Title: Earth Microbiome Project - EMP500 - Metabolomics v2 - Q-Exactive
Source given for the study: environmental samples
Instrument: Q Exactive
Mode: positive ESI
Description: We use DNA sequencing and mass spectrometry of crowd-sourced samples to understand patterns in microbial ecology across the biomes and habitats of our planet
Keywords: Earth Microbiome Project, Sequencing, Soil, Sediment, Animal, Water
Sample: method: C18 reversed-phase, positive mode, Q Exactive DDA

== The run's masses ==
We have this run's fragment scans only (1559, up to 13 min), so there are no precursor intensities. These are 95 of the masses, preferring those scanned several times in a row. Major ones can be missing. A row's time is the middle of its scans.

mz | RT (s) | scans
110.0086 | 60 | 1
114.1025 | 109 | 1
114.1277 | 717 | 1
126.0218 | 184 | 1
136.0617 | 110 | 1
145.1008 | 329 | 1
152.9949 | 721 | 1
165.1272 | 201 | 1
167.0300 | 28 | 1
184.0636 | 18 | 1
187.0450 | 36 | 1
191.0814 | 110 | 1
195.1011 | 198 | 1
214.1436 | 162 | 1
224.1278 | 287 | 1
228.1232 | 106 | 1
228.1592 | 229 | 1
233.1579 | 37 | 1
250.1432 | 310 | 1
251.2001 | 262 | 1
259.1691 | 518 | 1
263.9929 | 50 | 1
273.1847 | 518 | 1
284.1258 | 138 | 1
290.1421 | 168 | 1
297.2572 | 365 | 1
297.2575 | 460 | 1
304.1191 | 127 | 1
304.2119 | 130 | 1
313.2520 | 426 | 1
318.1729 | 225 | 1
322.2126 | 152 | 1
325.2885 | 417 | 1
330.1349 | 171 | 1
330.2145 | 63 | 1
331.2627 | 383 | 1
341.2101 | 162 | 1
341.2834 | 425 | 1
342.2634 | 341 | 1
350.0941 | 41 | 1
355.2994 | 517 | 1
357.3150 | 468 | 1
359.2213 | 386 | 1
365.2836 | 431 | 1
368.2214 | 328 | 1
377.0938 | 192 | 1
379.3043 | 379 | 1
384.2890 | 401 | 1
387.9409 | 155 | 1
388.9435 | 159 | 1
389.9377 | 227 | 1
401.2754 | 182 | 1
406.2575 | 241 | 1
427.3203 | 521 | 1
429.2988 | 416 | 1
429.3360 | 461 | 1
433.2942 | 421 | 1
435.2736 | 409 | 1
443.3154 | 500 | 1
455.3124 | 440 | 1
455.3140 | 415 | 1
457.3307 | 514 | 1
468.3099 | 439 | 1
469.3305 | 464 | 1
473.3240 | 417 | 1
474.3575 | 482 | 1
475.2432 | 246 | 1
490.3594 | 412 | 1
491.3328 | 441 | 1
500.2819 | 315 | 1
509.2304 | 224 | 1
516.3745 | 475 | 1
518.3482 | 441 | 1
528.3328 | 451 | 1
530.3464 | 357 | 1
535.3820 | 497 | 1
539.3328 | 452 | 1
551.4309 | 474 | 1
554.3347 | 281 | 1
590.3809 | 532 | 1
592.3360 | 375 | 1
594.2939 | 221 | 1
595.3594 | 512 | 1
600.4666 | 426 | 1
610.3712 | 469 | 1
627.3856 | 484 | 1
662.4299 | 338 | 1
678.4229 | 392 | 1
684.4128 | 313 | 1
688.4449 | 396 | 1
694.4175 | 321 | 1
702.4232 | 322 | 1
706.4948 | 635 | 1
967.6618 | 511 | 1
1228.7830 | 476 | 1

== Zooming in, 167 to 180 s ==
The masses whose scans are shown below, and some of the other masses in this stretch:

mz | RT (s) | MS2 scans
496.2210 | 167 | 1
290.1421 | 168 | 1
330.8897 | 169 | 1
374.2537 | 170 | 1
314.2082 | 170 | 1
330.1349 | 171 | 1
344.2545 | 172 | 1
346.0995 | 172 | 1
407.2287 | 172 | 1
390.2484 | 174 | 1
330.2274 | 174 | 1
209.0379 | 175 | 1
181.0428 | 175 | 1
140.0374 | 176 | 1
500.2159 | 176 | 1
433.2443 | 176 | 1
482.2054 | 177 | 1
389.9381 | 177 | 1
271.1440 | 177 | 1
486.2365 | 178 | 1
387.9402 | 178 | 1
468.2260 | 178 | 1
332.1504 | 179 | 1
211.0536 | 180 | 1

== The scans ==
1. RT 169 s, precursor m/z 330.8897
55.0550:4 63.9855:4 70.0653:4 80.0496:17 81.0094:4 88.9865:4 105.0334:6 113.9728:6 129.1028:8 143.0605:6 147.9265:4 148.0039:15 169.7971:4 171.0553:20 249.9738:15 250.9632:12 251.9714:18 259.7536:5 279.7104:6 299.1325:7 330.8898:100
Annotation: Small ions: 80.0496 C5H6N+, 70.0653 C4H8N+.

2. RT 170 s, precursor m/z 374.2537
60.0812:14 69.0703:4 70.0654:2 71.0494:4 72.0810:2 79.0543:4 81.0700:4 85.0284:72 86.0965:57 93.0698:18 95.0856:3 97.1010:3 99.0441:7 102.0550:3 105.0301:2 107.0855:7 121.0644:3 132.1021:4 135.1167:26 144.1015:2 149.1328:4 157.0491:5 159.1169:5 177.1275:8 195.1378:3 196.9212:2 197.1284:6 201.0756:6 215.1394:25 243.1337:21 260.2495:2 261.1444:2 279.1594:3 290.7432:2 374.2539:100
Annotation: [M+H]+ of CAR 12:1;O2, C19H35NO6 (rule-based lipid annotation). The places of the oxygens and of any double bond are not determined.
Annotated peaks: 374.2539 precursor; 279.1594 C16H23O4+; 201.0756 C9H13O5+; 195.1378 C12H19O2+; 177.1275 C12H17O+; 159.1169 C12H15+; 157.0491 C7H9O4+; 149.1328 C11H17+; 132.1021 C6H14NO2+; 107.0855 C8H11+; 102.0550 C4H8NO2+; 99.0441 C5H7O2+; 97.1010 C7H13+; 95.0856 C7H11+; 93.0698 C7H9+; 86.0965 C5H12N+; 85.0284 C4H5O2+; 81.0700 C6H9+; 79.0543 C6H7+; 71.0494 C4H7O+; 69.0703 C5H9+; 60.0812 C3H10N+

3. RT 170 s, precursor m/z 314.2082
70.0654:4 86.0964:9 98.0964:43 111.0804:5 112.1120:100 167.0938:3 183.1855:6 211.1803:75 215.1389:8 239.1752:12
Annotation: Losses from the precursor: C2H5NO2 to 239.1752. Small ions: 112.1120 C7H14N+, 111.0804 C7H11O+, 98.0964 C6H12N+, 86.0964 C5H12N+.

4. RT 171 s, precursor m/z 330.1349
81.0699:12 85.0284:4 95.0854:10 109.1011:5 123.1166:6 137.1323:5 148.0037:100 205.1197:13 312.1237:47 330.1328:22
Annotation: Likely formula C13H25NO5S ([M+Na]+, ion C13H25NNaO5S+). Estimated probability 0.96.
Annotated peaks: 330.1328 precursor; 312.1237 C13H23NNaO4S+ loss of H2O; 205.1197 C11H18NaO2+; 137.1323 C10H17+; 109.1011 C8H13+; 95.0854 C7H11+; 85.0284 C4H5O2+; 81.0699 C6H9+

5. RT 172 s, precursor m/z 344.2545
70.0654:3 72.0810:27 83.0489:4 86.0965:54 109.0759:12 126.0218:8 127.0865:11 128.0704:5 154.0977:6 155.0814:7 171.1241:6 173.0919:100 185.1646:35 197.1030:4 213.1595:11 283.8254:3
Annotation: Likely formula C17H33N3O4 ([M+H]+, ion C17H34N3O4+). This scan alone may not settle the call. Estimated probability 0.84.
Annotated peaks: 213.1595 C11H21N2O2+; 185.1646 C10H21N2O+; 173.0919 C7H13N2O3+; 155.0814 C7H11N2O2+; 154.0977 C7H12N3O+; 128.0704 C6H10NO2+; 127.0865 C6H11N2O+; 109.0759 C6H9N2+; 86.0965 C5H12N+; 72.0810 C4H10N+

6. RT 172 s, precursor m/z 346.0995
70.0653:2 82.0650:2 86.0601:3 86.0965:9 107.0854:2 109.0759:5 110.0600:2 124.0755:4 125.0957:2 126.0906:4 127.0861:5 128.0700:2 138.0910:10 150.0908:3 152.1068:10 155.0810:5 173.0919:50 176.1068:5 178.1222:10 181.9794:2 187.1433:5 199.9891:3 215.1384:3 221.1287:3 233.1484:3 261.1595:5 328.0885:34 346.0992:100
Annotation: Losses from the precursor: H2O to 328.0885. Ranked ion formulas (unconfirmed): C11H16N5O8+ 0.69. Top candidate: [M+H]+ of C11H15N5O8. Assuming C11H16N5O8+: fragments: 328.0885 C11H14N5O7+, 173.0919 C7H13N2O3+, 155.0810 C7H11N2O2+, 152.1068 C9H14NO+, 150.0908 C9H12NO+, 138.0910 C8H12NO+, 128.0700 C6H10NO2+, 127.0861 C6H11N2O+, 126.0906 C7H12NO+, 125.0957 C8H13O+, 124.0755 C7H10NO+, 110.0600 C6H8NO+, 109.0759 C6H9N2+, 107.0854 C8H11+, 86.0965 C5H12N+, 86.0601 C4H8NO+.

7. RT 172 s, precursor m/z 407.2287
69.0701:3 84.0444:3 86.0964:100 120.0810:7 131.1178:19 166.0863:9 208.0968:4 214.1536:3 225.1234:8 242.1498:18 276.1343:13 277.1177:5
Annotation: Tentatively Leu-Gln-Phe, CC(C)CC(N)C(=O)NC(CCC(N)=O)C(=O)NC(Cc1ccccc1)C(=O)O or a related isomer (C20H30N4O5, [M+H]+). Estimated probability 0.52.
Annotated peaks: 277.1177 C14H17N2O4+; 276.1343 C14H18N3O3+; 242.1498 C11H20N3O3+; 225.1234 C11H17N2O3+; 166.0863 C9H12NO2+; 131.1178 C6H15N2O+; 120.0810 C8H10N+; 86.0964 C5H12N+

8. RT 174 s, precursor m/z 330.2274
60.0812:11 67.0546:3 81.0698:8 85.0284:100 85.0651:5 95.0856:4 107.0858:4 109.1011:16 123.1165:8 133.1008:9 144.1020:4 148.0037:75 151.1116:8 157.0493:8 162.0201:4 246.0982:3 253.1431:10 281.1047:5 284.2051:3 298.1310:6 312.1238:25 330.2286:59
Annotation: acylcarnitine; CAR 10:1;O; C17H31NO5; [M+H]+.
Annotated peaks: 330.2286 precursor; 253.1431 C14H21O4+; 157.0493 C7H9O4+; 151.1116 C10H15O+; 109.1011 C8H13+; 107.0858 C8H11+; 95.0856 C7H11+; 85.0651 C5H9O+; 85.0284 C4H5O2+; 81.0698 C6H9+; 60.0812 C3H10N+

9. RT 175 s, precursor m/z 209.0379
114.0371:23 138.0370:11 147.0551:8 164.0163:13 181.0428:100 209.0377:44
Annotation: Formula only (level 4): C9H8N2O2S, [M+H]+.
Annotated peaks: 209.0377 precursor; 181.0428 C8H9N2OS+ loss of CO; 164.0163 C8H6NOS+ loss of CH3NO; 147.0551 C8H7N2O+ loss of CH2OS; 138.0370 C7H8NS+ loss of C2HNO2

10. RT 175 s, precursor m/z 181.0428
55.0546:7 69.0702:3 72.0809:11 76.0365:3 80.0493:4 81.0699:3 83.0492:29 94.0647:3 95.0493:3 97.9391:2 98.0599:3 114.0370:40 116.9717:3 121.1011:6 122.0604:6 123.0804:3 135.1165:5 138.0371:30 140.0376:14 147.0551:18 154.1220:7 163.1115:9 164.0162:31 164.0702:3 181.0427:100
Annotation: Ion formula C8H9N2OS+; adduct and structure open. Estimated probability 0.94.
Annotated peaks: 181.0427 precursor; 164.0162 C8H6NOS+ loss of NH3; 147.0551 C8H7N2O+ loss of H2S; 138.0371 C7H8NS+ loss of HNCO; 122.0604 C7H8NO+ loss of CHNS; 114.0370 C5H8NS+ loss of C3HNO; 95.0493 C6H7O+ loss of C2H2N2S; 94.0647 C6H8N+ loss of C2HNOS; 83.0492 C5H7O+ loss of C3H2N2S; 81.0699 C6H9+ loss of C2N2OS; 80.0493 C5H6N+; 55.0546 C4H7+

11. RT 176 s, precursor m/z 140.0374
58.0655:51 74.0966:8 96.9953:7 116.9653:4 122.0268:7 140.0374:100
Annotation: Ion formula C3H10NO3S+; adduct and structure open. Estimated probability 1.00.
Annotated peaks: 140.0374 precursor; 122.0268 C3H8NO2S+ loss of H2O; 96.9953 CH5O3S+ loss of C2H5N; 58.0655 C3H8N+ loss of H2O3S

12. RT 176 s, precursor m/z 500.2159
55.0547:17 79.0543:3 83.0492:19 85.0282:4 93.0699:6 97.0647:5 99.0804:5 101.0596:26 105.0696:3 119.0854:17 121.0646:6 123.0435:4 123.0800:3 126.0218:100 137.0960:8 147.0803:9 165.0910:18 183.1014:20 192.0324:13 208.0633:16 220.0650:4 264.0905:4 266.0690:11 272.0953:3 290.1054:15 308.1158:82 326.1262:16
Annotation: Small ions: 137.0960 C9H13O+, 121.0646 C8H9O+, 119.0854 C9H11+, 101.0596 C5H9O2+, 99.0804 C6H11O+, 93.0699 C7H9+, 83.0492 C5H7O+, 55.0547 C4H7+. Ranked ion formulas (unconfirmed): C20H38NO11S+ 0.23.

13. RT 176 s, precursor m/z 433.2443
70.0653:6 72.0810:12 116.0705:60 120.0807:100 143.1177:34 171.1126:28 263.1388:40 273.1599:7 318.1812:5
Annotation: Likely formula C22H32N4O5 ([M+H]+, ion C22H33N4O5+). Estimated probability 0.98.
Chance of each structure for C22H32N4O5 [M+H]+: CC(N)C(=O)NC(C(=O)NC(Cc1ccccc1)C(=O)N1CCCC1C(=O)O)C(C)C (in silico): 0.14; none of these: 0.86
Annotated peaks: 318.1812 C17H24N3O3+; 273.1599 C16H21N2O2+; 263.1388 C14H19N2O3+; 171.1126 C8H15N2O2+; 143.1177 C7H15N2O+; 120.0807 C8H10N+; 116.0705 C5H10NO2+; 72.0810 C4H10N+; 70.0653 C4H8N+

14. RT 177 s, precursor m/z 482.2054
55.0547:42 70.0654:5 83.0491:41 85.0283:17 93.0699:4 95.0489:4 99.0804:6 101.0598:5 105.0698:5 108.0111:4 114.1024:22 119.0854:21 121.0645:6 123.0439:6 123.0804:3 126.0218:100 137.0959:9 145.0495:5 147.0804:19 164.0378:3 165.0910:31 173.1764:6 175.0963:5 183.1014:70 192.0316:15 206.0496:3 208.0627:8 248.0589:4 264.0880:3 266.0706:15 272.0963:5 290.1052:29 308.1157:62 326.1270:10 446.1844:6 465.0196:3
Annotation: Small ions: 173.1764 C8H21N4+, 165.0910 C10H13O2+, 145.0495 C6H9O4+, 137.0959 C9H13O+, 123.0439 C7H7O2+, 121.0645 C8H9O+, 119.0854 C9H11+, 114.1024 C5H12N3+, 101.0598 C5H9O2+, 99.0804 C6H11O+, 85.0283 C4H5O2+, 83.0491 C5H7O+, 70.0654 C4H8N+, 55.0547 C4H7+.

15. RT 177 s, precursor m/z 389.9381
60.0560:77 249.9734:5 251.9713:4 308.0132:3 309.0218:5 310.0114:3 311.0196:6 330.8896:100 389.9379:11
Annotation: Ranked ion formulas (unconfirmed): C11H9BrN3O6S+ 0.09.

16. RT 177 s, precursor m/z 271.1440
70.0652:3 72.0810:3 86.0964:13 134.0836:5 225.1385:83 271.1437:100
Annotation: Likely formula C16H18N2O2 ([M+H]+, ion C16H19N2O2+). Estimated probability 0.91.
Annotated peaks: 271.1437 precursor; 225.1385 C15H17N2+ loss of CH2O2; 86.0964 C5H12N+

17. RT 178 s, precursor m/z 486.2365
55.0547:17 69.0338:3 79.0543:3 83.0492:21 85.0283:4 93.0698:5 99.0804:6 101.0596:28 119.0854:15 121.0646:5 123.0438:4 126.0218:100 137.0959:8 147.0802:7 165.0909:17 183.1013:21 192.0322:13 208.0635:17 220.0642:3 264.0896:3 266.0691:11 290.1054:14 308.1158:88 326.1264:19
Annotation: Small ions: 137.0959 C9H13O+, 121.0646 C8H9O+, 119.0854 C9H11+, 101.0596 C5H9O2+, 99.0804 C6H11O+, 93.0698 C7H9+, 83.0492 C5H7O+, 55.0547 C4H7+. Ranked ion formulas (unconfirmed): C20H40NO10S+ 0.29.

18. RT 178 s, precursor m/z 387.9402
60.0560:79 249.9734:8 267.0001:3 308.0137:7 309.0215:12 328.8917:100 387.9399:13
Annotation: Likely formula C11H11Br2N5O ([M+H]+, ion C11H12Br2N5O+). Estimated probability 0.97.
Chance of each structure for C11H11Br2N5O [M+H]+: cylindradine A, NC1=NC2c3[nH]c(Br)c(Br)c3C(=O)N3CCCC23N1: 0.17; Dibromoisophakellin, N=C1NC2c3c([nH]c(Br)c3Br)C(=O)N3CCCC23N1: 0.13; Dibromophakellin - CASMI2016 Category 1 - Challenge 6, NC1=NC2n3c(cc(Br)c3Br)C(=O)N3CCCC23N1: 0.06; none of these: 0.64
Annotated peaks: 387.9399 precursor; 328.8917 C10H7Br2N2O+ loss of CH5N3; 309.0215 C11H12BrN5O+•; 308.0137 C11H11BrN5O+ loss of HBr

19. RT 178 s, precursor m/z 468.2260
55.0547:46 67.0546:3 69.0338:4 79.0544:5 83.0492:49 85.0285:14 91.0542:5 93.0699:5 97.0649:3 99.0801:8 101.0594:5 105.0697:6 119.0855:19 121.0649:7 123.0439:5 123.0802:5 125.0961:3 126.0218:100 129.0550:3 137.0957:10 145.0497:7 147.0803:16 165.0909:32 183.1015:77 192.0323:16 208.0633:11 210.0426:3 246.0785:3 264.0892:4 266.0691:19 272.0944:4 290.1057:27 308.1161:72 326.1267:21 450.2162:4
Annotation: Tentative composition C20H38NO9S+. Estimated probability 0.63.
Annotated peaks: 326.1267 C12H24NO7S+; 308.1161 C12H22NO6S+; 290.1057 C12H20NO5S+; 266.0691 C9H16NO6S+; 208.0633 C7H14NO4S+; 192.0323 C6H10NO4S+; 183.1015 C10H15O3+; 165.0909 C10H13O2+; 147.0803 C10H11O+; 145.0497 C6H9O4+; 137.0957 C9H13O+; 126.0218 C2H8NO3S+; 123.0802 C8H11O+; 123.0439 C7H7O2+; 121.0649 C8H9O+; 119.0855 C9H11+; 105.0697 C8H9+; 101.0594 C5H9O2+; 99.0801 C6H11O+; 93.0699 C7H9+; 91.0542 C7H7+; 85.0285 C4H5O2+; 83.0492 C5H7O+; 79.0544 C6H7+; 69.0338 C4H5O+; 55.0547 C4H7+

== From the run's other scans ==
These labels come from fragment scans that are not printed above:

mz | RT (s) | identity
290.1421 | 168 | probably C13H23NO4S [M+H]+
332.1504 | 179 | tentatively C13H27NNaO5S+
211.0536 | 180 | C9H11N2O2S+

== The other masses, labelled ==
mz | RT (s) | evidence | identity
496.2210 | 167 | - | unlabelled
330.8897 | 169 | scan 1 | unlabelled
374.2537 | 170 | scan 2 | CAR 12:1;O2, C19H35NO6 [M+H]+
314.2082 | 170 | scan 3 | unlabelled
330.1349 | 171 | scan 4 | probably C13H25NO5S [M+Na]+
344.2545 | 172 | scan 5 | probably C17H33N3O4 [M+H]+
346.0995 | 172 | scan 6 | unlabelled
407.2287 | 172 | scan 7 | tentatively Leu-Gln-Phe or an isomer, C20H30N4O5 [M+H]+
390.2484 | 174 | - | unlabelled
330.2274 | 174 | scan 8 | CAR 10:1;O, C17H31NO5 [M+H]+
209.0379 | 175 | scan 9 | probably C9H8N2O2S [M+H]+
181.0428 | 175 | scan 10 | C8H9N2OS+
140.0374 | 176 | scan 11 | C3H10NO3S+
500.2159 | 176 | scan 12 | unlabelled
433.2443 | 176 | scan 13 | probably C22H32N4O5 [M+H]+
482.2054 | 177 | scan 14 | unlabelled
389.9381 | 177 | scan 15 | unlabelled
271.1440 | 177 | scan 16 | probably C16H18N2O2 [M+H]+
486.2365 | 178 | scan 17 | unlabelled
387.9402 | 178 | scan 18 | probably C11H11Br2N5O [M+H]+
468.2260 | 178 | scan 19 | tentatively C20H38NO9S+